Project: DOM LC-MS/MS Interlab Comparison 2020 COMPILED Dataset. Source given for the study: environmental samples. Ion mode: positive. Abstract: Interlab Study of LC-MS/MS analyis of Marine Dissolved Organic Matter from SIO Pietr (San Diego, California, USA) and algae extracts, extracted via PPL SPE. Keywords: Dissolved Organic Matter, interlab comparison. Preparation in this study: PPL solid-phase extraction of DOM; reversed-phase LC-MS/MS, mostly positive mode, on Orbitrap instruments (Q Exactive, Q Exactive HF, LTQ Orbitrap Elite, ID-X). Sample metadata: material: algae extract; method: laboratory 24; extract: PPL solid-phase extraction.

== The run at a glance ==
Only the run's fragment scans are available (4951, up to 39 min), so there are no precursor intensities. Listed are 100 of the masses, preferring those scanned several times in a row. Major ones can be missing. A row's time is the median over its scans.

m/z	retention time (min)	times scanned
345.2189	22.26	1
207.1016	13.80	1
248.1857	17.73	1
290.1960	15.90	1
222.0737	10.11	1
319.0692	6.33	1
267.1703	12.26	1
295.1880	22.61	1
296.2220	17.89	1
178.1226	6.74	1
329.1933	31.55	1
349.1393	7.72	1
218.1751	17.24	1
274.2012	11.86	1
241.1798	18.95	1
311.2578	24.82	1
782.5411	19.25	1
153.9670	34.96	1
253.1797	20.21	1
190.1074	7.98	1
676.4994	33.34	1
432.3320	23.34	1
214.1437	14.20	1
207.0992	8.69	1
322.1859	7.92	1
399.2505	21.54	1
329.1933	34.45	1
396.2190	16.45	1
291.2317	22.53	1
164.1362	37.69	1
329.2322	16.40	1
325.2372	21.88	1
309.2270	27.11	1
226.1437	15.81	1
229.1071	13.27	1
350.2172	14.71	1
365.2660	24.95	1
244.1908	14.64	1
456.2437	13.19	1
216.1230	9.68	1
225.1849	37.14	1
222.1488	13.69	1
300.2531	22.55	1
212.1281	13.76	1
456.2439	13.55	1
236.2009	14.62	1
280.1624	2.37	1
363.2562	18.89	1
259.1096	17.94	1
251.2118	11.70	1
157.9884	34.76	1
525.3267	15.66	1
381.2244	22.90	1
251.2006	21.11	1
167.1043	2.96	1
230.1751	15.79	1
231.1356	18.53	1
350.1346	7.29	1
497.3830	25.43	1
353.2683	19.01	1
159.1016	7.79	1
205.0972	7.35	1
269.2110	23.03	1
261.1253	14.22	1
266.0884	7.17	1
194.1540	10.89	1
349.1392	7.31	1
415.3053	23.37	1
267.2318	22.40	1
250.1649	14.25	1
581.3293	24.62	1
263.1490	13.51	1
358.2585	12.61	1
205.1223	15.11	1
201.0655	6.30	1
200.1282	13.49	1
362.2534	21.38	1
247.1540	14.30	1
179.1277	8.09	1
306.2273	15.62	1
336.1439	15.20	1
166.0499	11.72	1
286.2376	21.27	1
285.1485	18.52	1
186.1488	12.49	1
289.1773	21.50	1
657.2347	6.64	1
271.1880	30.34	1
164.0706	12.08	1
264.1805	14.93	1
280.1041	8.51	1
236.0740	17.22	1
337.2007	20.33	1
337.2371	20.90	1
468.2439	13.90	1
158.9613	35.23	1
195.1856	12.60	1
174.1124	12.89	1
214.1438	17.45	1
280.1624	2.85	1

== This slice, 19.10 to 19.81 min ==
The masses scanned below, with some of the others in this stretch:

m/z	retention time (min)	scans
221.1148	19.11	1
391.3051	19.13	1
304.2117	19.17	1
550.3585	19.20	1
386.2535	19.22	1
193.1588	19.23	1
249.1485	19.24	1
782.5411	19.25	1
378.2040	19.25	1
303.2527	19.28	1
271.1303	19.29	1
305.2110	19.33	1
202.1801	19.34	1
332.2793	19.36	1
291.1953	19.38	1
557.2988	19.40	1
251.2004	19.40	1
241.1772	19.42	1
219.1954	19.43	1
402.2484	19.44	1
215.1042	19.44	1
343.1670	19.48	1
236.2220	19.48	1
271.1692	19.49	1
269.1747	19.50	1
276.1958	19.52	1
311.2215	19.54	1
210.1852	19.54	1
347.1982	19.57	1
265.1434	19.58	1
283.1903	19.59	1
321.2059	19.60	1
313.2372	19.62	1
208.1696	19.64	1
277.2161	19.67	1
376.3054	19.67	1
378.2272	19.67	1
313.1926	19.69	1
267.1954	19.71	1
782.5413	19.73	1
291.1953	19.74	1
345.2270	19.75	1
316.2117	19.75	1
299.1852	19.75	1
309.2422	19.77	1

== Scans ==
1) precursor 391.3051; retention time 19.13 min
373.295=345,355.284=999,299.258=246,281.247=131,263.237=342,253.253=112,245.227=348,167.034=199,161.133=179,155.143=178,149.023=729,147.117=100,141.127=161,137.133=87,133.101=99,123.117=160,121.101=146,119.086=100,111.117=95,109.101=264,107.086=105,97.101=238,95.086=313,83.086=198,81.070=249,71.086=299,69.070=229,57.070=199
C21H43O6+; most likely C21H42O6 as [M+H]+. No structure assigned. Confidence 0.99.
Assigned peaks:
373.295 C21H41O5+ (loss of H2O)
355.284 C21H39O4+ (loss of 2 H2O)
299.258 C18H35O3+ (loss of C3H8O3)
281.247 C18H33O2+
263.237 C18H31O+
253.253 C17H33O+ (loss of C4H10O5)
245.227 C18H29+
161.133 C12H17+
155.143 C10H19O+
147.117 C11H15+
141.127 C9H17O+
137.133 C10H17+
133.101 C10H13+
123.117 C9H15+
119.086 C9H11+
111.117 C8H15+
109.101 C8H13+
107.086 C8H11+
97.101 C7H13+
95.086 C7H11+
83.086 C6H11+
81.070 C6H9+
71.086 C5H11+
69.070 C5H9+
57.070 C4H9+

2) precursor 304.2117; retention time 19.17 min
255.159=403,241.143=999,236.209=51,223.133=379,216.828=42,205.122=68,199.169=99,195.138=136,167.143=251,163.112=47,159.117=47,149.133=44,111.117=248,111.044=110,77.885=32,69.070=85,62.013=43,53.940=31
C15H30NO5+; most likely C15H26O5 as [M+NH4]+. No structure assigned. Confidence 0.93.
Assigned peaks:
255.159 C14H23O4+
241.143 C13H21O4+
223.133 C13H19O3+
205.122 C13H17O2+
199.169 C12H23O2+ (loss of C3H7NO3)
195.138 C12H19O2+
167.143 C11H19O+ (loss of C4H11NO4)
163.112 C11H15O+
159.117 C12H15+
149.133 C11H17+
111.117 C8H15+ (loss of C7H15NO5)
111.044 C6H7O2+
69.070 C5H9+

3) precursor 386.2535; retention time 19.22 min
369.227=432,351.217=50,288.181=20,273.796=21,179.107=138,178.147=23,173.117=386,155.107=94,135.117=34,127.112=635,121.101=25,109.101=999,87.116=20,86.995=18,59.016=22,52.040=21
C20H36NO6+; most likely C20H32O6 as [M+NH4]+. No structure assigned. Confidence 0.99.
Assigned peaks:
369.227 C20H33O6+ (loss of NH3)
351.217 C20H31O5+ (loss of H2O + NH3)
179.107 C11H15O2+
173.117 C9H17O3+
155.107 C9H15O2+
127.112 C8H15O+
109.101 C8H13+

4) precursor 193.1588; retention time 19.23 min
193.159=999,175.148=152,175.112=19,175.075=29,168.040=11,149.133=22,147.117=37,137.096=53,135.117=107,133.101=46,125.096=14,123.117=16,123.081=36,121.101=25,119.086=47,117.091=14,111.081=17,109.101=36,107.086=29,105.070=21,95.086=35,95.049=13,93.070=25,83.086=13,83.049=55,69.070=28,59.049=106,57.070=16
Composition C13H21O+; not identified further. Confidence 1.00.
Assigned peaks:
193.159 C13H21O+ (precursor)
175.148 C13H19+ (loss of H2O)
149.133 C11H17+ (loss of C2H4O)
147.117 C11H15+ (loss of C2H6O)
137.096 C9H13O+ (loss of C4H8)
135.117 C10H15+ (loss of C3H6O)
133.101 C10H13+ (loss of C3H8O)
125.096 C8H13O+ (loss of C5H8)
123.117 C9H15+ (loss of C4H6O)
123.081 C8H11O+ (loss of C5H10)
119.086 C9H11+ (loss of C4H10O)
111.081 C7H11O+ (loss of C6H10)
109.101 C8H13+ (loss of C5H8O)
107.086 C8H11+ (loss of C5H10O)
105.070 C8H9+ (loss of C5H12O)
95.086 C7H11+ (loss of C6H10O)
95.049 C6H7O+ (loss of C7H14)
93.070 C7H9+ (loss of C6H12O)
83.086 C6H11+ (loss of C7H10O)
83.049 C5H7O+ (loss of C8H14)
69.070 C5H9+ (loss of C8H12O)
59.049 C3H7O+ (loss of C10H14)
57.070 C4H9+ (loss of C9H12O)

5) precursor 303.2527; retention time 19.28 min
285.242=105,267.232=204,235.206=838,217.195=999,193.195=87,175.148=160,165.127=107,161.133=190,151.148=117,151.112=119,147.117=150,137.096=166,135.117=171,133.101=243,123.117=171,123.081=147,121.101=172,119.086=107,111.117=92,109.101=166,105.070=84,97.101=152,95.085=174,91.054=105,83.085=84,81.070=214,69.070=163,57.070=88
Level 3: related to the [M+CH3OH+H]+ ion of Acaranoic acid, CCCCCCCCCCC1CC(C(=O)O)C(C)C(=O)O1, with -CO (-27.9949 Da). So [M+CH3OH+H]+ of C16H30O3. The formula is firmer than the structure.
Assigned peaks:
285.242 C17H33O3+ (loss of H2O)
267.232 C17H31O2+ (loss of 2 H2O)
235.206 C16H27O+
217.195 C16H25+
165.127 C11H17O+
161.133 C12H17+
151.112 C10H15O+
147.117 C11H15+
137.096 C9H13O+
135.117 C10H15+
133.101 C10H13+
123.117 C9H15+
123.081 C8H11O+
119.086 C9H11+
109.101 C8H13+
105.070 C8H9+
97.101 C7H13+
95.085 C7H11+
91.054 C7H7+
83.085 C6H11+
81.070 C6H9+
69.070 C5H9+
57.070 C4H9+

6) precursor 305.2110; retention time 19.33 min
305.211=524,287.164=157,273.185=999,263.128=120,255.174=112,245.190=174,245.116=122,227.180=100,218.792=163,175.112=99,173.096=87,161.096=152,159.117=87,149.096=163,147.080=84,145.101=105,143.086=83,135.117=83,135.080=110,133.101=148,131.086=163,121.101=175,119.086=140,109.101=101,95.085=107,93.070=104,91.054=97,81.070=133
Composition C19H29O3+; not identified further. Confidence 1.00.
Assigned peaks:
305.211 C19H29O3+ (precursor)
273.185 C18H25O2+ (loss of CH4O)
255.174 C18H23O+
245.190 C17H25O+ (loss of C2H4O2)
227.180 C17H23+ (loss of C2H6O3)
175.112 C12H15O+ (loss of C7H14O2)
173.096 C12H13O+ (loss of C7H16O2)
161.096 C11H13O+ (loss of C8H16O2)
159.117 C12H15+ (loss of C7H14O3)
149.096 C10H13O+ (loss of C9H16O2)
147.080 C10H11O+ (loss of C9H18O2)
145.101 C11H13+ (loss of C8H16O3)
143.086 C11H11+ (loss of C8H18O3)
135.117 C10H15+ (loss of C9H14O3)
135.080 C9H11O+ (loss of C10H18O2)
133.101 C10H13+ (loss of C9H16O3)
131.086 C10H11+ (loss of C9H18O3)
119.086 C9H11+ (loss of C10H18O3)
109.101 C8H13+ (loss of C11H16O3)
95.085 C7H11+
93.070 C7H9+
91.054 C7H7+
81.070 C6H9+

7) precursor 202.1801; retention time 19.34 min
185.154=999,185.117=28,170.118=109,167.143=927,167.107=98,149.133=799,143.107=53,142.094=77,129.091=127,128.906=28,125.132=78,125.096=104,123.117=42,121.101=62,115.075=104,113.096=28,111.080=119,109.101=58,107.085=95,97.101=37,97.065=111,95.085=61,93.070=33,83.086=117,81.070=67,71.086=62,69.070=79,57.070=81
Composition C11H24NO2+; not identified further. Confidence 1.00.
Assigned peaks:
185.154 C11H21O2+ (loss of NH3)
167.143 C11H19O+ (loss of H2O + NH3)
149.133 C11H17+ (loss of 2 H2O + NH3)
143.107 C8H15O2+ (loss of C3H9N)
129.091 C7H13O2+ (loss of C4H11N)
125.132 C9H17+ (loss of C2H7NO2)
125.096 C8H13O+
123.117 C9H15+
115.075 C6H11O2+ (loss of C5H13N)
111.080 C7H11O+
109.101 C8H13+
107.085 C8H11+
97.065 C6H9O+
95.085 C7H11+
83.086 C6H11+ (loss of C5H13NO2)
81.070 C6H9+
71.086 C5H11+ (loss of C6H13NO2)
69.070 C5H9+ (loss of C6H15NO2)
57.070 C4H9+ (loss of C7H15NO2)

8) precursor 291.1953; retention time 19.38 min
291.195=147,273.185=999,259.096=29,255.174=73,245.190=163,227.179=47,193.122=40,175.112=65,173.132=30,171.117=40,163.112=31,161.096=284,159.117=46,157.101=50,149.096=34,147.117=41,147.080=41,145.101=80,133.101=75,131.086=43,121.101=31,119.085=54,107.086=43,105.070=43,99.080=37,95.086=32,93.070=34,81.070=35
Composition C18H27O3+; not identified further. Confidence 1.00.
Assigned peaks:
291.195 C18H27O3+ (precursor)
273.185 C18H25O2+ (loss of H2O)
255.174 C18H23O+ (loss of 2 H2O)
245.190 C17H25O+ (loss of CH2O2)
227.179 C17H23+ (loss of CH2O2 + H2O)
175.112 C12H15O+ (loss of C6H12O2)
161.096 C11H13O+ (loss of C7H14O2)
159.117 C12H15+ (loss of C6H12O3)
157.101 C12H13+ (loss of C6H14O3)
147.117 C11H15+ (loss of C7H12O3)
147.080 C10H11O+ (loss of C8H16O2)
145.101 C11H13+ (loss of C7H14O3)
133.101 C10H13+ (loss of C8H14O3)
131.086 C10H11+ (loss of C8H16O3)
119.085 C9H11+ (loss of C9H16O3)
107.086 C8H11+ (loss of C10H16O3)
105.070 C8H9+ (loss of C10H18O3)

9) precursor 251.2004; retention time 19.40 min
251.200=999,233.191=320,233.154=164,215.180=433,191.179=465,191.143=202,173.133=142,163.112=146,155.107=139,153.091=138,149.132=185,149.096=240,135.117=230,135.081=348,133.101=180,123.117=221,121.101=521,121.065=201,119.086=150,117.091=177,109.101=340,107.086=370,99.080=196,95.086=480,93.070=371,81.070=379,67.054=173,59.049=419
C16H27O2+; most likely C16H26O2 as [M+H]+. No structure assigned. Confidence 0.94.
Ranked candidates for C16H26O2 [M+H]+:
Sclareolide, CC1(C)CCCC2(C)C1CCC1(C)OC(=O)CC12: 0.11
other: 0.89
Assigned peaks:
251.200 C16H27O2+ (precursor)
233.191 C16H25O+ (loss of H2O)
215.180 C16H23+ (loss of 2 H2O)
191.179 C14H23+ (loss of C2H4O2)
191.143 C13H19O+ (loss of C3H8O)
173.133 C13H17+
163.112 C11H15O+ (loss of C5H12O)
155.107 C9H15O2+ (loss of C7H12)
153.091 C9H13O2+ (loss of C7H14)
149.132 C11H17+ (loss of C5H10O2)
149.096 C10H13O+ (loss of C6H14O)
135.117 C10H15+ (loss of C6H12O2)
135.081 C9H11O+ (loss of C7H16O)
133.101 C10H13+ (loss of C6H14O2)
123.117 C9H15+ (loss of C7H12O2)
121.065 C8H9O+ (loss of C8H18O)
119.086 C9H11+ (loss of C7H16O2)
117.091 C6H13O2+ (loss of C10H14)
109.101 C8H13+ (loss of C8H14O2)
107.086 C8H11+ (loss of C8H16O2)
99.080 C6H11O+ (loss of C10H16O)
95.086 C7H11+ (loss of C9H16O2)
93.070 C7H9+ (loss of C9H18O2)
81.070 C6H9+ (loss of C10H18O2)
67.054 C5H7+ (loss of C11H20O2)
59.049 C3H7O+ (loss of C13H20O)

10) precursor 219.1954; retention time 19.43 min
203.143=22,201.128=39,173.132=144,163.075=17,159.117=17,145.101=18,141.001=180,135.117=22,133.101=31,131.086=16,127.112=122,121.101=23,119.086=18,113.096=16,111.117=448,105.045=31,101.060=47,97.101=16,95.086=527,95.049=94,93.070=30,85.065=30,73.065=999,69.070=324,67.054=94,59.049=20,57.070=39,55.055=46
C12H27O3+; most likely C12H26O3 as [M+H]+. No structure assigned. Confidence 0.94.
Ranked candidates for C12H26O3 [M+H]+:
8,8-Dimethoxy-2,6-dimethyl-2-octanol, COC(CC(C)CCCC(C)(C)O)OC: 0.15
other: 0.85
Assigned peaks:
111.117 C8H15+
101.060 C5H9O2+
95.086 C7H11+
73.065 C4H9O+ (loss of C8H18O2)
69.070 C5H9+
67.054 C5H7+
55.055 C4H7+

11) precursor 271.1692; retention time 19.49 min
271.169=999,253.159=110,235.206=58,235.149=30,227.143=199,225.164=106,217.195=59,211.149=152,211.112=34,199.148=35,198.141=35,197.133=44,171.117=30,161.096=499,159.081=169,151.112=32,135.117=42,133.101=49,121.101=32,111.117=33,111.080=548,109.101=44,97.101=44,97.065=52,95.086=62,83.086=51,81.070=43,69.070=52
Composition C18H23O2+; not identified further. Confidence 1.00.
Assigned peaks:
271.169 C18H23O2+ (precursor)
253.159 C18H21O+ (loss of H2O)
235.149 C18H19+ (loss of 2 H2O)
227.143 C16H19O+ (loss of C2H4O)
225.164 C17H21+ (loss of CH2O2)
211.149 C16H19+ (loss of C2H4O2)
211.112 C15H15O+ (loss of C3H8O)
199.148 C15H19+ (loss of C3H4O2)
197.133 C15H17+ (loss of C3H6O2)
171.117 C13H15+ (loss of C5H8O2)
161.096 C11H13O+ (loss of C7H10O)
159.081 C11H11O+ (loss of C7H12O)
151.112 C10H15O+ (loss of C8H8O)
135.117 C10H15+ (loss of C8H8O2)
133.101 C10H13+ (loss of C8H10O2)
111.117 C8H15+ (loss of C10H8O2)
111.080 C7H11O+ (loss of C11H12O)
109.101 C8H13+ (loss of C10H10O2)
97.101 C7H13+ (loss of C11H10O2)
97.065 C6H9O+ (loss of C12H14O)
95.086 C7H11+ (loss of C11H12O2)
83.086 C6H11+ (loss of C12H12O2)
81.070 C6H9+ (loss of C12H14O2)
69.070 C5H9+

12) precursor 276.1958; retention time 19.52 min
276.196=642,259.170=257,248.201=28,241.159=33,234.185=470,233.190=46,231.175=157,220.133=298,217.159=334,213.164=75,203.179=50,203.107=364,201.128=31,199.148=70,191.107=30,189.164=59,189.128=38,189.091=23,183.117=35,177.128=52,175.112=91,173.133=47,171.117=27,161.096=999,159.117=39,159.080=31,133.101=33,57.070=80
Composition C17H26NO2+; not identified further. Confidence 0.98.
Assigned peaks:
276.196 C17H26NO2+ (precursor)
259.170 C17H23O2+ (loss of NH3)
234.185 C15H24NO+ (loss of C2H2O)
233.190 C16H25O+ (loss of HNCO)
231.175 C16H23O+ (loss of CH3NO)
220.133 C13H18NO2+ (loss of C4H8)
217.159 C15H21O+ (loss of C2H5NO)
213.164 C16H21+ (loss of CH5NO2)
203.179 C15H23+ (loss of C2H3NO2)
203.107 C13H15O2+ (loss of C4H11N)
199.148 C15H19+ (loss of C2H7NO2)
189.164 C14H21+ (loss of C3H5NO2)
177.128 C12H17O+ (loss of C5H9NO)
175.112 C12H15O+ (loss of C5H11NO)
173.133 C13H17+ (loss of C4H9NO2)
161.096 C11H13O+ (loss of C6H13NO)
57.070 C4H9+

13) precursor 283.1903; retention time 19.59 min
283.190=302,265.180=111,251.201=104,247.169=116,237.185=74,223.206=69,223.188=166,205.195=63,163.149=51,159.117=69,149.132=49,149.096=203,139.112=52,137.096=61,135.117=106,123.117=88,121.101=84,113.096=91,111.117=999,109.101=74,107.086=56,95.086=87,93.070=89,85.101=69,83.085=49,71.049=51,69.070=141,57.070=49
C16H27O4+; most likely C16H26O4 as [M+H]+. No structure assigned. Confidence 0.83.
Assigned peaks:
283.190 C16H27O4+ (precursor)
265.180 C16H25O3+ (loss of H2O)
247.169 C16H23O2+ (loss of 2 H2O)
237.185 C15H25O2+ (loss of CH2O2)
205.195 C15H25+ (loss of CH2O4)
163.149 C12H19+ (loss of C4H8O4)
149.132 C11H17+ (loss of C5H10O4)
149.096 C10H13O+ (loss of C6H14O3)
139.112 C9H15O+ (loss of C7H12O3)
137.096 C9H13O+ (loss of C7H14O3)
135.117 C10H15+ (loss of C6H12O4)
123.117 C9H15+ (loss of C7H12O4)
113.096 C7H13O+ (loss of C9H14O3)
111.117 C8H15+ (loss of C8H12O4)
109.101 C8H13+ (loss of C8H14O4)
107.086 C8H11+ (loss of C8H16O4)
95.086 C7H11+ (loss of C9H16O4)
93.070 C7H9+ (loss of C9H18O4)
85.101 C6H13+ (loss of C10H14O4)
83.085 C6H11+
71.049 C4H7O+
69.070 C5H9+
57.070 C4H9+

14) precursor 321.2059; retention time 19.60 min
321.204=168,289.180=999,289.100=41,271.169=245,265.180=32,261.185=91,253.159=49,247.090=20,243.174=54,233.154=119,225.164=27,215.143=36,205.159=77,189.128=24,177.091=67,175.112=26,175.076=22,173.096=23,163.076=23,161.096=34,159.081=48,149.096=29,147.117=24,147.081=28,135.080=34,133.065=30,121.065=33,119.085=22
C19H29O4+; most likely C19H28O4 as [M+H]+. No structure assigned. Confidence 0.88.
Assigned peaks:
321.204 C19H29O4+ (precursor)
289.180 C18H25O3+ (loss of CH4O)
271.169 C18H23O2+
261.185 C17H25O2+ (loss of C2H4O2)
253.159 C18H21O+
243.174 C17H23O+ (loss of C2H6O3)
233.154 C15H21O2+ (loss of C4H8O2)
205.159 C14H21O+ (loss of C5H8O3)
177.091 C11H13O2+ (loss of C8H16O2)
159.081 C11H11O+ (loss of C8H18O3)

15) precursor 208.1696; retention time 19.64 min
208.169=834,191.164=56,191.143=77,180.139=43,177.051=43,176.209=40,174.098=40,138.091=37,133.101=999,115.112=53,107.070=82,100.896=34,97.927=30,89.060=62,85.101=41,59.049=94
Composition C13H22NO+; not identified further. Confidence 0.96.
Assigned peaks:
208.169 C13H22NO+ (precursor)
191.143 C13H19O+ (loss of NH3)
180.139 C11H18NO+ (loss of C2H4)
133.101 C10H13+ (loss of C3H9NO)
115.112 C7H15O+ (loss of C6H7N)
85.101 C6H13+ (loss of C7H9NO)
59.049 C3H7O+ (loss of C10H15N)

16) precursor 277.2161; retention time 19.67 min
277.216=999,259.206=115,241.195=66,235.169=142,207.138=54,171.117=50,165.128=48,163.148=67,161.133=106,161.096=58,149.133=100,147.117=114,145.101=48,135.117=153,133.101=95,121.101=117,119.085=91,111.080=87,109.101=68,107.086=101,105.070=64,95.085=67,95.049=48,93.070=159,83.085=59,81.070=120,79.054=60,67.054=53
Composition C18H29O2+; not identified further. Confidence 1.00.
Assigned peaks:
277.216 C18H29O2+ (precursor)
259.206 C18H27O+ (loss of H2O)
241.195 C18H25+ (loss of 2 H2O)
235.169 C15H23O2+ (loss of C3H6)
207.138 C13H19O2+ (loss of C5H10)
165.128 C11H17O+ (loss of C7H12O)
163.148 C12H19+ (loss of C6H10O2)
161.133 C12H17+ (loss of C6H12O2)
161.096 C11H13O+ (loss of C7H16O)
149.133 C11H17+ (loss of C7H12O2)
147.117 C11H15+ (loss of C7H14O2)
145.101 C11H13+ (loss of C7H16O2)
135.117 C10H15+ (loss of C8H14O2)
133.101 C10H13+ (loss of C8H16O2)
119.085 C9H11+ (loss of C9H18O2)
111.080 C7H11O+ (loss of C11H18O)
109.101 C8H13+ (loss of C10H16O2)
107.086 C8H11+ (loss of C10H18O2)
105.070 C8H9+ (loss of C10H20O2)
95.085 C7H11+ (loss of C11H18O2)
95.049 C6H7O+ (loss of C12H22O)
93.070 C7H9+ (loss of C11H20O2)
83.085 C6H11+ (loss of C12H18O2)
81.070 C6H9+ (loss of C12H20O2)
79.054 C6H7+ (loss of C12H22O2)
67.054 C5H7+

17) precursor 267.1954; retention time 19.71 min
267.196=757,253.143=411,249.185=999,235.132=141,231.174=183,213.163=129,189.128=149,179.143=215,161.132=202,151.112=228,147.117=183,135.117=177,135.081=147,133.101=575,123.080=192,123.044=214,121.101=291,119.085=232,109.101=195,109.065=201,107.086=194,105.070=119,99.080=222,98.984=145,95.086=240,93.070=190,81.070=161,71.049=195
Composition C16H27O3+; not identified further. Confidence 1.00.
Assigned peaks:
267.196 C16H27O3+ (precursor)
249.185 C16H25O2+ (loss of H2O)
231.174 C16H23O+ (loss of 2 H2O)
213.163 C16H21+ (loss of 3 H2O)
189.128 C13H17O+
179.143 C12H19O+ (loss of C4H8O2)
161.132 C12H17+ (loss of C4H10O3)
151.112 C10H15O+ (loss of C6H12O2)
147.117 C11H15+ (loss of C5H12O3)
135.117 C10H15+ (loss of C6H12O3)
135.081 C9H11O+ (loss of C7H16O2)
133.101 C10H13+ (loss of C6H14O3)
123.080 C8H11O+ (loss of C8H16O2)
123.044 C7H7O2+ (loss of C9H20O)
119.085 C9H11+ (loss of C7H16O3)
109.101 C8H13+ (loss of C8H14O3)
109.065 C7H9O+ (loss of C9H18O2)
107.086 C8H11+ (loss of C8H16O3)
105.070 C8H9+ (loss of C8H18O3)
99.080 C6H11O+ (loss of C10H16O2)
95.086 C7H11+ (loss of C9H16O3)
93.070 C7H9+ (loss of C9H18O3)
81.070 C6H9+ (loss of C10H18O3)
71.049 C4H7O+ (loss of C12H20O2)

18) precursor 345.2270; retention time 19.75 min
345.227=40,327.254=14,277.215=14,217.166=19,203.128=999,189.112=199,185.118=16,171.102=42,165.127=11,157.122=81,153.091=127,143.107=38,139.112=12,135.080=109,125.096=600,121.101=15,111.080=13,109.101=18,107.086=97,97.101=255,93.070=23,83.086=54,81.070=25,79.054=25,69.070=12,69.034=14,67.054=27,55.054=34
C18H33O6+; most likely C18H32O6 as [M+H]+. No structure assigned. Confidence 0.98.
Assigned peaks:
345.227 C18H33O6+ (precursor)
203.128 C10H19O4+ (loss of C8H14O2)
189.112 C9H17O4+ (loss of C9H16O2)
171.102 C9H15O3+ (loss of C9H18O3)
157.122 C9H17O2+ (loss of C9H16O4)
153.091 C9H13O2+ (loss of C9H20O4)
135.080 C9H11O+
125.096 C8H13O+
107.086 C8H11+
97.101 C7H13+
83.086 C6H11+

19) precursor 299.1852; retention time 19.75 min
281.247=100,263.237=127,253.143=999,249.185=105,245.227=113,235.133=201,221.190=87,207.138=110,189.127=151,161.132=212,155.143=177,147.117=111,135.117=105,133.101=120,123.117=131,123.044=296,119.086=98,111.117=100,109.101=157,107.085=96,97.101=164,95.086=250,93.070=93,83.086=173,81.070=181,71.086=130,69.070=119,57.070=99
Composition C16H27O5+; not identified further. Confidence 0.99.
Assigned peaks:
253.143 C14H21O4+ (loss of C2H6O)
235.133 C14H19O3+
221.190 C15H25O+ (loss of CH2O4)
207.138 C13H19O2+ (loss of C3H8O3)
189.127 C13H17O+
161.132 C12H17+ (loss of C4H10O5)
155.143 C10H19O+ (loss of C6H8O4)
147.117 C11H15+ (loss of C5H12O5)
135.117 C10H15+ (loss of C6H12O5)
133.101 C10H13+ (loss of C6H14O5)
123.117 C9H15+ (loss of C7H12O5)
123.044 C7H7O2+ (loss of C9H20O3)
119.086 C9H11+ (loss of C7H16O5)
111.117 C8H15+ (loss of C8H12O5)
109.101 C8H13+ (loss of C8H14O5)
107.085 C8H11+ (loss of C8H16O5)
97.101 C7H13+
95.086 C7H11+
93.070 C7H9+
83.086 C6H11+
81.070 C6H9+
71.086 C5H11+
69.070 C5H9+
57.070 C4H9+

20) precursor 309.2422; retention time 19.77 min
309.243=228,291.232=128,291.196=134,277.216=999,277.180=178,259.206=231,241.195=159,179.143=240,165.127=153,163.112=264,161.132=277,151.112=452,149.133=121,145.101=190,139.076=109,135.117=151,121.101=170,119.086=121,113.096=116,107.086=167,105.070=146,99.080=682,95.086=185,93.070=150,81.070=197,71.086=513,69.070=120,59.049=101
Composition C19H33O3+; not identified further. Confidence 1.00.
Assigned peaks:
309.243 C19H33O3+ (precursor)
291.232 C19H31O2+ (loss of H2O)
277.216 C18H29O2+ (loss of CH4O)
259.206 C18H27O+
241.195 C18H25+
179.143 C12H19O+ (loss of C7H14O2)
165.127 C11H17O+ (loss of C8H16O2)
163.112 C11H15O+ (loss of C8H18O2)
161.132 C12H17+ (loss of C7H16O3)
151.112 C10H15O+ (loss of C9H18O2)
149.133 C11H17+ (loss of C8H16O3)
145.101 C11H13+
139.076 C8H11O2+ (loss of C11H22O)
135.117 C10H15+ (loss of C9H18O3)
119.086 C9H11+ (loss of C10H22O3)
113.096 C7H13O+ (loss of C12H20O2)
107.086 C8H11+
105.070 C8H9+
99.080 C6H11O+
95.086 C7H11+
93.070 C7H9+
81.070 C6H9+
71.086 C5H11+
69.070 C5H9+
59.049 C3H7O+

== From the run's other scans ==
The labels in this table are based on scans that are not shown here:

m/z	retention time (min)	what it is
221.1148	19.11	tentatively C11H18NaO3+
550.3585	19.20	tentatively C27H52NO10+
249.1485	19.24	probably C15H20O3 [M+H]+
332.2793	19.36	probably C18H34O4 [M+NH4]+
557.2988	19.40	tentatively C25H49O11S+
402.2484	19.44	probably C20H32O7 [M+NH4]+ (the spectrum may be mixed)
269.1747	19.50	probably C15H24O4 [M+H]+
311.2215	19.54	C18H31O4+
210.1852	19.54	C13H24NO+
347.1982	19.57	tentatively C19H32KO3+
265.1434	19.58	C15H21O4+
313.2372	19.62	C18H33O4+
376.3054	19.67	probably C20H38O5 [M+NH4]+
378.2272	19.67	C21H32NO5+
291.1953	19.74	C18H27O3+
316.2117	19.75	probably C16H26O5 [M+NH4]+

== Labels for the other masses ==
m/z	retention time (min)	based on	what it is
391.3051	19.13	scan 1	probably C21H42O6 [M+H]+
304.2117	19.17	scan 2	probably C15H26O5 [M+NH4]+
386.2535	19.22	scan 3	probably C20H32O6 [M+NH4]+
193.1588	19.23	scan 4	C13H21O+
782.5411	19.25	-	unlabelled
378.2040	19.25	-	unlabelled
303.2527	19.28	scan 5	probably C16H30O3 [M+CH3OH+H]+
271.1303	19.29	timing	probably [M+Na]+ of the molecule that gives 249.1485 (C15H20O3)
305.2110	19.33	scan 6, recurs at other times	C19H29O3+ (perhaps background, or a peak's tail)
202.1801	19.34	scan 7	C11H24NO2+
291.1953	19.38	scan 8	C18H27O3+
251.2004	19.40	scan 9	probably C16H26O2 [M+H]+
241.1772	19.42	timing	probably [M+Na]+ of the molecule that gives 219.1954 (C12H26O3)
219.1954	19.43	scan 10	probably C12H26O3 [M+H]+
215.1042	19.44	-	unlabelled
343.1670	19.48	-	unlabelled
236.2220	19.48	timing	probably [M+NH4]+ of the molecule that gives 219.1954 (C12H26O3)
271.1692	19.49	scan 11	C18H23O2+
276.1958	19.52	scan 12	C17H26NO2+
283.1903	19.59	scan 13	probably C16H26O4 [M+H]+
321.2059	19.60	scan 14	probably C19H28O4 [M+H]+
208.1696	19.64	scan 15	C13H22NO+
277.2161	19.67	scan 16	C18H29O2+
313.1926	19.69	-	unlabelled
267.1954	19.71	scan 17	C16H27O3+
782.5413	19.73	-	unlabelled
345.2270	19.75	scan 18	probably C18H32O6 [M+H]+
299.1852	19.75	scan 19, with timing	probably [M+H]+ of the molecule that gives 316.2117 (C16H26O5)
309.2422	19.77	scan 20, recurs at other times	C19H33O3+ (perhaps background, or a peak's tail)

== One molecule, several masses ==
- At 19.24 min, 2 masses probably come from one molecule, C15H20O3: 249.1485 [M+H]+ and 271.1303 [M+Na]+.
- At 19.43 min, 3 masses probably come from one molecule, C12H26O3: 219.1954 [M+H]+, 241.1772 [M+Na]+ and 236.2220 [M+NH4]+.
- At 19.75 min, 2 masses probably come from one molecule, C16H26O5: 316.2117 [M+NH4]+ and 299.1852 [M+H]+.